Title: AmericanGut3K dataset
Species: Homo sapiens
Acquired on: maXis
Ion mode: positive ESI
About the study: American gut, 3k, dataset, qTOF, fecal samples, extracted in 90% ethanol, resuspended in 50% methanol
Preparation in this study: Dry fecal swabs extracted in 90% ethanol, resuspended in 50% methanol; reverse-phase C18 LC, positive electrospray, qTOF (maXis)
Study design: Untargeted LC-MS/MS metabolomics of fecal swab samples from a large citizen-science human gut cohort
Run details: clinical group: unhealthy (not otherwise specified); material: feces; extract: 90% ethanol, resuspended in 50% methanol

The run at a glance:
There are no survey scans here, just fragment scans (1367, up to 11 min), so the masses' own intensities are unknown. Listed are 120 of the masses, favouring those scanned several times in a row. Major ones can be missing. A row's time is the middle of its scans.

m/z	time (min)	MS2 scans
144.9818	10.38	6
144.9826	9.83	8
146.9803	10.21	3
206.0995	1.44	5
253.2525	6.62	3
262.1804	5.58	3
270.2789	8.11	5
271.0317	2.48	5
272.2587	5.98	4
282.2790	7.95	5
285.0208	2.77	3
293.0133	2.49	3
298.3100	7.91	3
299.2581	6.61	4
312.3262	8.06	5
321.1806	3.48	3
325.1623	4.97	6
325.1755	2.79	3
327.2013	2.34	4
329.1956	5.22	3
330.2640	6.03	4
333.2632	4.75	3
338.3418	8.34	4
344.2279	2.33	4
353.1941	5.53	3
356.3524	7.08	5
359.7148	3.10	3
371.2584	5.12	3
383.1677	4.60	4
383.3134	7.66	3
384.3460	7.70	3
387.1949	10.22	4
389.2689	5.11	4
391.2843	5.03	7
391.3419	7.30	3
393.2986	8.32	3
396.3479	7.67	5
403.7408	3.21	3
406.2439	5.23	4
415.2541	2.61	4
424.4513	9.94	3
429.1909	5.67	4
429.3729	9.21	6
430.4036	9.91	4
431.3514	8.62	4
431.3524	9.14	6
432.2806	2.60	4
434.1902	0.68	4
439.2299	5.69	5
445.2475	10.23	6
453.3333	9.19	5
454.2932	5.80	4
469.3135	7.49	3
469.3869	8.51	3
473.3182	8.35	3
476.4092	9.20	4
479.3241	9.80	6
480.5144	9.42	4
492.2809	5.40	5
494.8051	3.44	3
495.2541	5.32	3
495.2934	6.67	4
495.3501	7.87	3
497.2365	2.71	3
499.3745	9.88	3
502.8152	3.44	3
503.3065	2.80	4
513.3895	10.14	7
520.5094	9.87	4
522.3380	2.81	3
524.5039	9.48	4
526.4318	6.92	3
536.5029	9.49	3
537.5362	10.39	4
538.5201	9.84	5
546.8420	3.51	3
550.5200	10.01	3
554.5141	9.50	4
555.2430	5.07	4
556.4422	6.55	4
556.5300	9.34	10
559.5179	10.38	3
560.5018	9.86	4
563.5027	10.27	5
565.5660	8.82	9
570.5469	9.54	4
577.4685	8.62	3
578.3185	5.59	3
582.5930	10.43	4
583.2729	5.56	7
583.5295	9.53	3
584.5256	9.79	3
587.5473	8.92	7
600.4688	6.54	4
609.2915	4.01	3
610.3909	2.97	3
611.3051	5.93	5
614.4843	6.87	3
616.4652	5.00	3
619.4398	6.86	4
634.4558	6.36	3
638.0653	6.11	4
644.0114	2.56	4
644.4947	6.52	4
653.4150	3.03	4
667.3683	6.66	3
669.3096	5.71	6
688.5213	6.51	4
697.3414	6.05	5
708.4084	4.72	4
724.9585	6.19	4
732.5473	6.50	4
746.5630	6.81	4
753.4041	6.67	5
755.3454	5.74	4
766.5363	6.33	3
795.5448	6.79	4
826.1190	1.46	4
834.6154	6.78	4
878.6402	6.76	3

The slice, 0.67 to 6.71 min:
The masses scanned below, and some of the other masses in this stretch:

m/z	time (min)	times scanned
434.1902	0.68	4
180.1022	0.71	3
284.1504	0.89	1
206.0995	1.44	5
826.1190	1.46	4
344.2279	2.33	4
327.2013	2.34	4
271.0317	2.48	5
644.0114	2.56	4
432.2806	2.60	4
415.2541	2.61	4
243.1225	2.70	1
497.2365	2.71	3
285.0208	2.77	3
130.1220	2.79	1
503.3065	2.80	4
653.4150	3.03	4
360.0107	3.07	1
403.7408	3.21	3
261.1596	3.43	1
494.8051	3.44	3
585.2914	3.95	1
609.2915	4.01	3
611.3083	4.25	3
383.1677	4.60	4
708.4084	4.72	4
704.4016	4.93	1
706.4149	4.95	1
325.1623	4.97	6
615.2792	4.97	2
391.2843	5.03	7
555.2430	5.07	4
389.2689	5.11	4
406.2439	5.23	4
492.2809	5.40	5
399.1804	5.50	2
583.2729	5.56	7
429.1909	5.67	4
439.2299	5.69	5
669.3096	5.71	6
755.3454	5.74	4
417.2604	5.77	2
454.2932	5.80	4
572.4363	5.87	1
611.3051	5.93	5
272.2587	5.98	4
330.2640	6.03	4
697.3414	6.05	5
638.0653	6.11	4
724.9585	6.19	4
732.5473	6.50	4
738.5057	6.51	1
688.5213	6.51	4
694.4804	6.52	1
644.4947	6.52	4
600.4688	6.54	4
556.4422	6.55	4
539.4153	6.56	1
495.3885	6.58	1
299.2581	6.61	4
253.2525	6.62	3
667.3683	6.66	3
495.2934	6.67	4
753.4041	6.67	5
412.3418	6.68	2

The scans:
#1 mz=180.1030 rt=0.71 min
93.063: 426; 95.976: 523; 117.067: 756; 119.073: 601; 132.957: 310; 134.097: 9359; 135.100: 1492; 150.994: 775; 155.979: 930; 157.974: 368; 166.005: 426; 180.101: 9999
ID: Likely formula C10H13NO2 ([M+H]+, ion C10H14NO2+). This scan alone may not settle the call. Confidence 0.89.
Peaks: 134.097 C9H12N+; 180.101 precursor

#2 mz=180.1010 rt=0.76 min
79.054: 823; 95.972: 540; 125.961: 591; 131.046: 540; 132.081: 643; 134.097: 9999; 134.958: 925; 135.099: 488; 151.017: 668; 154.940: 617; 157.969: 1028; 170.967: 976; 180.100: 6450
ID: Tentative formulas, best first: C10H14NO2+ 0.57. The first would be C10H13NO2 as [M+H]+. Under C10H14NO2+: assigned ions: 134.097 C9H12N+, 132.081 C9H10N+, 79.054 C6H7+. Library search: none.

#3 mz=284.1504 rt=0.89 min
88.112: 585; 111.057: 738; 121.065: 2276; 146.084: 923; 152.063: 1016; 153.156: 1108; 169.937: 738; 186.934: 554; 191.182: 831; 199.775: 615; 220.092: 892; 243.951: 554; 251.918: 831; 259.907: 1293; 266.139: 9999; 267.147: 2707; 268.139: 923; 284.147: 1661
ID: By mass alone: 88.112 C5H14N+. Tentative formulas, best first: C14H22NO5+ 0.37. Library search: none.

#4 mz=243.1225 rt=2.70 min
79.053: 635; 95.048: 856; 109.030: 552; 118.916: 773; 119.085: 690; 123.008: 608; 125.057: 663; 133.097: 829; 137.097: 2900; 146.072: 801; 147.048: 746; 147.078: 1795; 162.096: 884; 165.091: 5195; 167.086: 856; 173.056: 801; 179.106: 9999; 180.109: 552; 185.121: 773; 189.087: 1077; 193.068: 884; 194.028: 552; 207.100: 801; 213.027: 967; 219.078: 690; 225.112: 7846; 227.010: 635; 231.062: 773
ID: Composition C12H19O5+; not identified further. This ion alone may not settle the call. Confidence 0.95.
Peaks: 119.085 C9H11+; 165.091 C10H13O2+; 179.106 C11H15O2+; 225.112 C12H17O4+

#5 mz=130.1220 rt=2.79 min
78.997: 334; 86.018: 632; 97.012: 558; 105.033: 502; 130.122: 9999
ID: Tentative composition C7H16NO+.

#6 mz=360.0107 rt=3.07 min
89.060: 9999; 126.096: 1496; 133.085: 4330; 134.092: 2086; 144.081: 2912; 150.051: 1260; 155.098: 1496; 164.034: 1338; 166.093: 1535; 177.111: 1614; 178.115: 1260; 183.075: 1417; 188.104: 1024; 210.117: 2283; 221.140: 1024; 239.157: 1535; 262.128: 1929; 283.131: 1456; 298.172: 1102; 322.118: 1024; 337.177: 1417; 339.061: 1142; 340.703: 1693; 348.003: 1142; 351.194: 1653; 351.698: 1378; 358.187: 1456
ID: By mass alone: 144.081 C10H10N+, 89.060 C4H9O2+. Possible markers: 89.060 (polyethylene glycol unit). No confident formula. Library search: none.

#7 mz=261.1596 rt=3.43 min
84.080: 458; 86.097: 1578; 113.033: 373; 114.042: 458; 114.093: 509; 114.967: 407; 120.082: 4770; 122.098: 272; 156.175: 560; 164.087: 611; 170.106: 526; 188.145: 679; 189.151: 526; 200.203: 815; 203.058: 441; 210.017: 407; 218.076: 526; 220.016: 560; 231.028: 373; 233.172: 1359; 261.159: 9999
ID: Likely formula C15H20N2O2 ([M+H]+, ion C15H21N2O2+). Confidence 0.92. Likely class: Carboxylic acids and derivatives.
Peaks: 86.097 C5H12N+; 120.082 C8H10N+; 189.151 C13H19N+•; 261.159 precursor

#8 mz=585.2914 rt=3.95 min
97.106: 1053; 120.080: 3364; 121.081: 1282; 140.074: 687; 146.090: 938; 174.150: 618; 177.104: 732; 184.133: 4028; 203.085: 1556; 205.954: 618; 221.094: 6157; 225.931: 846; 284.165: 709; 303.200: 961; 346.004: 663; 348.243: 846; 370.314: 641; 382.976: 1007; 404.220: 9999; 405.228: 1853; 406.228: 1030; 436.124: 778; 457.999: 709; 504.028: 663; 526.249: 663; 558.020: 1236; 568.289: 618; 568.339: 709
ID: Neutral losses: C6H12O6 to 405.228. By mass alone: 174.150 C9H20NO2+, 120.080 C8H10N+. Possible markers: 120.080 (phenylalanine immonium). No confident formula. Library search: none.

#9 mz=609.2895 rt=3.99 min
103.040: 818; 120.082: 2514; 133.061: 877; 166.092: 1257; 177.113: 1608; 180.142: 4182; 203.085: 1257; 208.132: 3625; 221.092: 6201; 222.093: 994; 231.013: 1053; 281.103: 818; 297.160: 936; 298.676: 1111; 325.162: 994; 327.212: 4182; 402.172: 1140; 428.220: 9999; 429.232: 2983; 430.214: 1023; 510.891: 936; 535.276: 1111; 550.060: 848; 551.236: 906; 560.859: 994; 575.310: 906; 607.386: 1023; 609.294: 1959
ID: By mass alone: 103.040 C4H7O3+. No confident formula. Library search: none.

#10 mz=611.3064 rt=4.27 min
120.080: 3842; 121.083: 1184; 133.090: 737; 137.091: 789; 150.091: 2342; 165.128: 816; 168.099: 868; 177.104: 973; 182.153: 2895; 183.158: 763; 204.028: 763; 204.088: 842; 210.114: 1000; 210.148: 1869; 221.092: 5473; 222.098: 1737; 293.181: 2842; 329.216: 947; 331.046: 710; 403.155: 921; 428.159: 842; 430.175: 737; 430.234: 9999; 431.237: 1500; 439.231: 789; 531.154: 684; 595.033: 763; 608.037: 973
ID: By mass alone: 165.128 C11H17O+, 120.080 C8H10N+. Possible markers: 120.080 (phenylalanine immonium). No confident formula. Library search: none.

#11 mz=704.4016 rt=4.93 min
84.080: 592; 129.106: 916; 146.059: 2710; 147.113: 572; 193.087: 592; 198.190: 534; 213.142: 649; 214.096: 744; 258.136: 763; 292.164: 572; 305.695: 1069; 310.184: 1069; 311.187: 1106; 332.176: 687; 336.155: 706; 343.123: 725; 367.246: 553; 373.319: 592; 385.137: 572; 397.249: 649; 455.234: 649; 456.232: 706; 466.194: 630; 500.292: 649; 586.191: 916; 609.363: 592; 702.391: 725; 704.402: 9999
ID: By mass alone: 147.113 C6H15N2O2+, 84.080 C5H10N+. Possible markers: 84.080 (lysine or pipecolate immonium). No confident formula. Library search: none.

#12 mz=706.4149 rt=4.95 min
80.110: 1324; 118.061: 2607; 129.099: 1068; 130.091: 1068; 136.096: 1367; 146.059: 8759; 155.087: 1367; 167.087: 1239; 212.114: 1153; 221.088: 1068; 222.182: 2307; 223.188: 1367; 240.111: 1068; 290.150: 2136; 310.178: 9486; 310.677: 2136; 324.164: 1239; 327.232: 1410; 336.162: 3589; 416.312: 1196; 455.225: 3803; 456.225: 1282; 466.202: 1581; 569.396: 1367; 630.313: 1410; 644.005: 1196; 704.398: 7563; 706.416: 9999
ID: By mass alone: 136.096 C5H14NO3+. No confident formula. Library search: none.

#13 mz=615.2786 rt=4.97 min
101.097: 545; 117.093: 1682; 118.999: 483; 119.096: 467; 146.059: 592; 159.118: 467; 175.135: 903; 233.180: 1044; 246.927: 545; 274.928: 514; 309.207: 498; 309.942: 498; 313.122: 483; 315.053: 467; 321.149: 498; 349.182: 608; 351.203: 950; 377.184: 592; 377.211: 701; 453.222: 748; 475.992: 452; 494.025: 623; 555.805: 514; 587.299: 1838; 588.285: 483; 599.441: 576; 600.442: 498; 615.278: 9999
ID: Tentative composition C32H40N4NaO7+. This ion alone may not settle the call.

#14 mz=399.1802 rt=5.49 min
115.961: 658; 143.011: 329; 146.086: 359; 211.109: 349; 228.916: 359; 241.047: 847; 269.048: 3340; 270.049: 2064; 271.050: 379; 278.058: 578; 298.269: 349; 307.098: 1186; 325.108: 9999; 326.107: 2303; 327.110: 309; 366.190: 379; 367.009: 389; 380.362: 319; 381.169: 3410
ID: Neutral losses: H2O to 381.169. Tentative formulas, best first: C24H23N4O2+ 0.10. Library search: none.

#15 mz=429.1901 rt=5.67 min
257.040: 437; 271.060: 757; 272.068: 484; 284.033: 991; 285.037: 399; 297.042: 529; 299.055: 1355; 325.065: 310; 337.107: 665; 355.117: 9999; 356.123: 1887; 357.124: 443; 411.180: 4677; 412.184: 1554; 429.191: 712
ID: [M+H]+ of C24H28O7; a weak lead is garcinone D, COc1c(O)cc2oc3cc(O)c(CC=C(C)C)c(O)c3c(=O)c2c1CCC(C)(C)O or something close to it. Confidence 0.66.
Chance of each structure for C24H28O7 [M+H]+: garcinone D, COc1c(O)cc2oc3cc(O)c(CC=C(C)C)c(O)c3c(=O)c2c1CCC(C)(C)O 0.05; 3-Isomangostin, COc1c(O)cc2oc3cc4c(c(O)c3c(=O)c2c1CCC(C)(C)O)CCC(C)(C)O4 0.03; Cratoxylone, COc1c(O)cc2oc3cc(O)c(CCC(C)(C)O)c(O)c3c(=O)c2c1CC=C(C)C 0.03; none of these 0.89
Peaks: 271.060 C15H11O5+; 299.055 C16H11O6+; 355.117 C20H19O6+; 411.180 C24H27O6+; 429.191 precursor

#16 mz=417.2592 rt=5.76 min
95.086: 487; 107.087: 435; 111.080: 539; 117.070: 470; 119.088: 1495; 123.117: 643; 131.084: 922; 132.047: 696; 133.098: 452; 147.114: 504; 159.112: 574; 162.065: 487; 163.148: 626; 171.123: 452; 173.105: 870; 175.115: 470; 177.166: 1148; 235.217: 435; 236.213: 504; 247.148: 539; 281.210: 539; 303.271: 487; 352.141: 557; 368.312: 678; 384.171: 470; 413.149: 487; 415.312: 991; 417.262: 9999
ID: By mass alone: 163.148 C12H19+, 123.117 C9H15+, 117.070 C9H9+, 95.086 C7H11+. No confident formula. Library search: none.

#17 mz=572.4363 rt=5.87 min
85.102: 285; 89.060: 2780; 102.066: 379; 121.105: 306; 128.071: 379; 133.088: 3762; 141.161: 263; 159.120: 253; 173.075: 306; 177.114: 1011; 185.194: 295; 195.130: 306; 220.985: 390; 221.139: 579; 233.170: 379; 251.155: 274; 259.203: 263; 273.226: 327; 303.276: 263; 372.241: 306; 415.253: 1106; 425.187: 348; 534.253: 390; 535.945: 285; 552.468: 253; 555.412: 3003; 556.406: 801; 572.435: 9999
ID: Composition C28H62NO10+; not identified further. Confidence 0.99.
Peaks: 85.102 C6H13+; 89.060 C4H9O2+; 177.114 C11H15NO+•; 221.139 C10H21O5+; 415.253 C18H39O10+; 555.412 C28H59O10+; 556.406 C27H58NO10+; 572.435 precursor

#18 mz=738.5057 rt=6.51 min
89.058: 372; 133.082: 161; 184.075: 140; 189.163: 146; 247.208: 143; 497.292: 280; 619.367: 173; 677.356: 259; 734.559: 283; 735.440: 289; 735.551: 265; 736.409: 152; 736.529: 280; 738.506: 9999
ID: Tentative composition C41H73NO8P+.

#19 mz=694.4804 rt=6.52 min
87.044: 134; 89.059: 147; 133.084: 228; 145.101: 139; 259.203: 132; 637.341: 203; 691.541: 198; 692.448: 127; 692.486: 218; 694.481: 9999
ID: Tentative composition C36H69O12+. The selected precursor is its M+1 isotope peak.

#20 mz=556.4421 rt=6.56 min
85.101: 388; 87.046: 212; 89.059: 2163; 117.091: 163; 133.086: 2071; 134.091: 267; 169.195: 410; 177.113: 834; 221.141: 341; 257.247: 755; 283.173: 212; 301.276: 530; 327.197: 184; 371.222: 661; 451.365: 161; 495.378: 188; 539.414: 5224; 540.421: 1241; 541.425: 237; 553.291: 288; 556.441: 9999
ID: [M+NH4]+ of C28H58O9; a weak lead is Octaethylene glycol monododecyl ether, CCCCCCCCCCCCOCCOCCOCCOCCOCCOCCOCCOCCO or something close to it. Confidence 0.63.
Peaks: 85.101 C6H13+; 89.059 C4H9O2+; 133.086 C6H13O3+; 169.195 C12H25+; 177.113 C8H17O4+; 257.247 C16H33O2+; 301.276 C21H35N+•; 539.414 C28H59O9+; 556.441 precursor

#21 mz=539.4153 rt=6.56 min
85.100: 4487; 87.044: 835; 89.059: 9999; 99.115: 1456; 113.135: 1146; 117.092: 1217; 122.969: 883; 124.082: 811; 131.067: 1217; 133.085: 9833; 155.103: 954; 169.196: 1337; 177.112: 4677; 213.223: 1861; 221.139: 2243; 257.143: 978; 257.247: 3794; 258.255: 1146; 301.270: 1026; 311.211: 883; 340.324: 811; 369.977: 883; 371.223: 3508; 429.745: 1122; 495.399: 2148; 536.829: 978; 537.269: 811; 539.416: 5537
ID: Elutes with scan 20, and the two masses fit one molecule, C28H58O9, as [M+NH4]+ there and [M+H]+ here. So this ion is probably C28H59O9+.
Chance of each structure for C28H58O9 [M+H]+: Octaethylene glycol monododecyl ether, CCCCCCCCCCCCOCCOCCOCCOCCOCCOCCOCCOCCO 0.50; none of these 0.50
Peaks: 85.100 C6H13+; 87.044 C4H7O2+; 89.059 C4H9O2+; 117.092 C6H13O2+; 133.085 C6H13O3+; 169.196 C12H25+; 177.112 C8H17O4+; 221.139 C10H21O5+; 257.247 C16H33O2+; 539.416 precursor

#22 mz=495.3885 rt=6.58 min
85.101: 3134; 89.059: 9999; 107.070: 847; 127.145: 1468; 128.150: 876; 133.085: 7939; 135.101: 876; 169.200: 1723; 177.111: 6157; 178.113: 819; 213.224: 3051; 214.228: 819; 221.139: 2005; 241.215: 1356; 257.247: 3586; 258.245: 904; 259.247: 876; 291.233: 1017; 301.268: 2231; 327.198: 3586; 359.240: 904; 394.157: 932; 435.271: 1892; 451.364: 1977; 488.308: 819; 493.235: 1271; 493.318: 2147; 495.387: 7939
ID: Likely formula C26H54O8 ([M+H]+, ion C26H55O8+). Confidence 0.93. Likely class: Organooxygen compounds.
Chance of each structure for C26H54O8 [M+H]+: Dodecylheptaglycol, CCCCCCCCCCCCOCCOCCOCCOCCOCCOCCOCCO 0.48; none of these 0.52
Peaks: 85.101 C6H13+; 89.059 C4H9O2+; 107.070 C4H11O3+; 133.085 C6H13O3+; 177.111 C8H17O4+; 221.139 C10H21O5+; 241.215 C15H29O2+; 257.247 C16H33O2+; 451.364 C24H51O7+; 495.387 precursor

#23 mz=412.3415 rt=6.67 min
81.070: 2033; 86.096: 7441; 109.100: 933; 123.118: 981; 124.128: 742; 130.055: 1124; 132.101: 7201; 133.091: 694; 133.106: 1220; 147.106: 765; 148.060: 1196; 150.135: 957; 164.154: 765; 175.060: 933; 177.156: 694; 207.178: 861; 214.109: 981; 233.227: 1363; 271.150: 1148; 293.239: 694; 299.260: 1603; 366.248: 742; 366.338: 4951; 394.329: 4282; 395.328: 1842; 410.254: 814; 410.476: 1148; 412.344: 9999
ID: Composition C24H46NO4+; not identified further. Confidence 0.99. Likely class: Carboxylic acids and derivatives.
Peaks: 81.070 C6H9+; 86.096 C5H12N+; 109.100 C8H13+; 123.118 C9H15+; 132.101 C6H14NO2+; 148.060 C5H10NO4+; 214.109 C10H16NO4+; 233.227 C17H29+; 299.260 C18H35O3+; 366.338 C23H44NO2+; 394.329 C24H44NO3+; 412.344 precursor

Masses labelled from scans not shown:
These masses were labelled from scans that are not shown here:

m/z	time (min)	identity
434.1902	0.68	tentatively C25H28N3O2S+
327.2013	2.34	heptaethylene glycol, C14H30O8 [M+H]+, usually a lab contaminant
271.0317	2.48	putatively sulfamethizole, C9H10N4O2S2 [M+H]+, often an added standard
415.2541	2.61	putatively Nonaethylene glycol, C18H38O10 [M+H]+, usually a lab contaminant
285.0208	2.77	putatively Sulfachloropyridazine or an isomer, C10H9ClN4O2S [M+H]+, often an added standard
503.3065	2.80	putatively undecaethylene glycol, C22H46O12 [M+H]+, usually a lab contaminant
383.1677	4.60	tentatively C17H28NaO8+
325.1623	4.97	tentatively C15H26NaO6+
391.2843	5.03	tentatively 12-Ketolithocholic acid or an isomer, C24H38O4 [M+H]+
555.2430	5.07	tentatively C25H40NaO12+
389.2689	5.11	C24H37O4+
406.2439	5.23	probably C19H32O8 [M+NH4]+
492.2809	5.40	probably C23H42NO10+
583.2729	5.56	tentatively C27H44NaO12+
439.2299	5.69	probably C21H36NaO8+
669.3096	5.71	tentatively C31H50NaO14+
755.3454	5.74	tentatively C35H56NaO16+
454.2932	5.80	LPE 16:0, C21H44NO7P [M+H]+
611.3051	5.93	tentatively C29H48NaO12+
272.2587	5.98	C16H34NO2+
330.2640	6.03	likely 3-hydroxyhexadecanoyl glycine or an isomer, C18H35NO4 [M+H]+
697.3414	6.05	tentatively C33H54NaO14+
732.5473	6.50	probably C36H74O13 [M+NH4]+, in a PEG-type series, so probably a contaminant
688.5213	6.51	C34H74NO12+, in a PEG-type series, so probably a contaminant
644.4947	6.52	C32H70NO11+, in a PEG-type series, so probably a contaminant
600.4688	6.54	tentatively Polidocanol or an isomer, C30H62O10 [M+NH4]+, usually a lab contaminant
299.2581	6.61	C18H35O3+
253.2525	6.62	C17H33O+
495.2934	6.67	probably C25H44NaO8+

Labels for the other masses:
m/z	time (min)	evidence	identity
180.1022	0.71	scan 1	probably C10H13NO2 [M+H]+
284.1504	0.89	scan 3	unlabelled
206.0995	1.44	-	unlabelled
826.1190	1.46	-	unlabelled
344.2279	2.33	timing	probably [M+NH4]+ of the molecule that gives 327.2013 (heptaethylene glycol), usually a lab contaminant
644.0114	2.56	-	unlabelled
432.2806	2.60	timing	probably [M+NH4]+ of the molecule that gives 415.2541 (putatively Nonaethylene glycol), usually a lab contaminant
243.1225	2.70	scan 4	probably C12H19O5+
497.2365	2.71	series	likely an ethoxylated polymer, one of a series with steps of C2H4O
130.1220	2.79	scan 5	tentatively C7H16NO+
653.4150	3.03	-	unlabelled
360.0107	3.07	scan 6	unlabelled
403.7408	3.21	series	likely an ethoxylated polymer, one of a series with steps of C2H4O
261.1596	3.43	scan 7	probably C15H20N2O2 [M+H]+
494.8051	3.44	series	likely an ethoxylated polymer, one of a series with steps of C2H4O
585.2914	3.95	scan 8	unlabelled
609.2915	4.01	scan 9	unlabelled
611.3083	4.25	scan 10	unlabelled
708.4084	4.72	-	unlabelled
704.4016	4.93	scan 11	unlabelled
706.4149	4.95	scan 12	unlabelled
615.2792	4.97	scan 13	tentatively C32H40N4NaO7+
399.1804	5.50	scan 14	unlabelled
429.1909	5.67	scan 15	tentatively garcinone D or an isomer, C24H28O7 [M+H]+
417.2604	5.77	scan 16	unlabelled
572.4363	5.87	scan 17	C28H62NO10+
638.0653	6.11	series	likely an ethoxylated polymer, one of a series with steps of C2H4O
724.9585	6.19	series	likely an ethoxylated polymer, one of a series with steps of C2H4O
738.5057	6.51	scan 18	tentatively C41H73NO8P+
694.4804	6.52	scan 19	perhaps an isotope peak of C36H69O12+
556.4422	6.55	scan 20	tentatively Octaethylene glycol monododecyl ether or an isomer, C28H58O9 [M+NH4]+, usually a lab contaminant
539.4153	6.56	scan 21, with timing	probably [M+H]+ of the molecule that gives 556.4422 (tentatively Octaethylene glycol monododecyl ether or an isomer), usually a lab contaminant
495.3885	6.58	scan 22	probably C26H54O8 [M+H]+
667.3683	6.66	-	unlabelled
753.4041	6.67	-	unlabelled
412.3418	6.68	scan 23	C24H46NO4+

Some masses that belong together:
- At 2.34 min, 2 masses probably come from one molecule, heptaethylene glycol (C14H30O8), usually a lab contaminant: 327.2013 [M+H]+ and 344.2279 [M+NH4]+.
- At 2.61 min, 2 masses probably come from one molecule, putatively Nonaethylene glycol (C18H38O10), usually a lab contaminant: 415.2541 [M+H]+ and 432.2806 [M+NH4]+.
- At 6.55 min, 2 masses probably come from one molecule, tentatively Octaethylene glycol monododecyl ether or an isomer (C28H58O9), usually a lab contaminant: 556.4422 [M+NH4]+ and 539.4153 [M+H]+.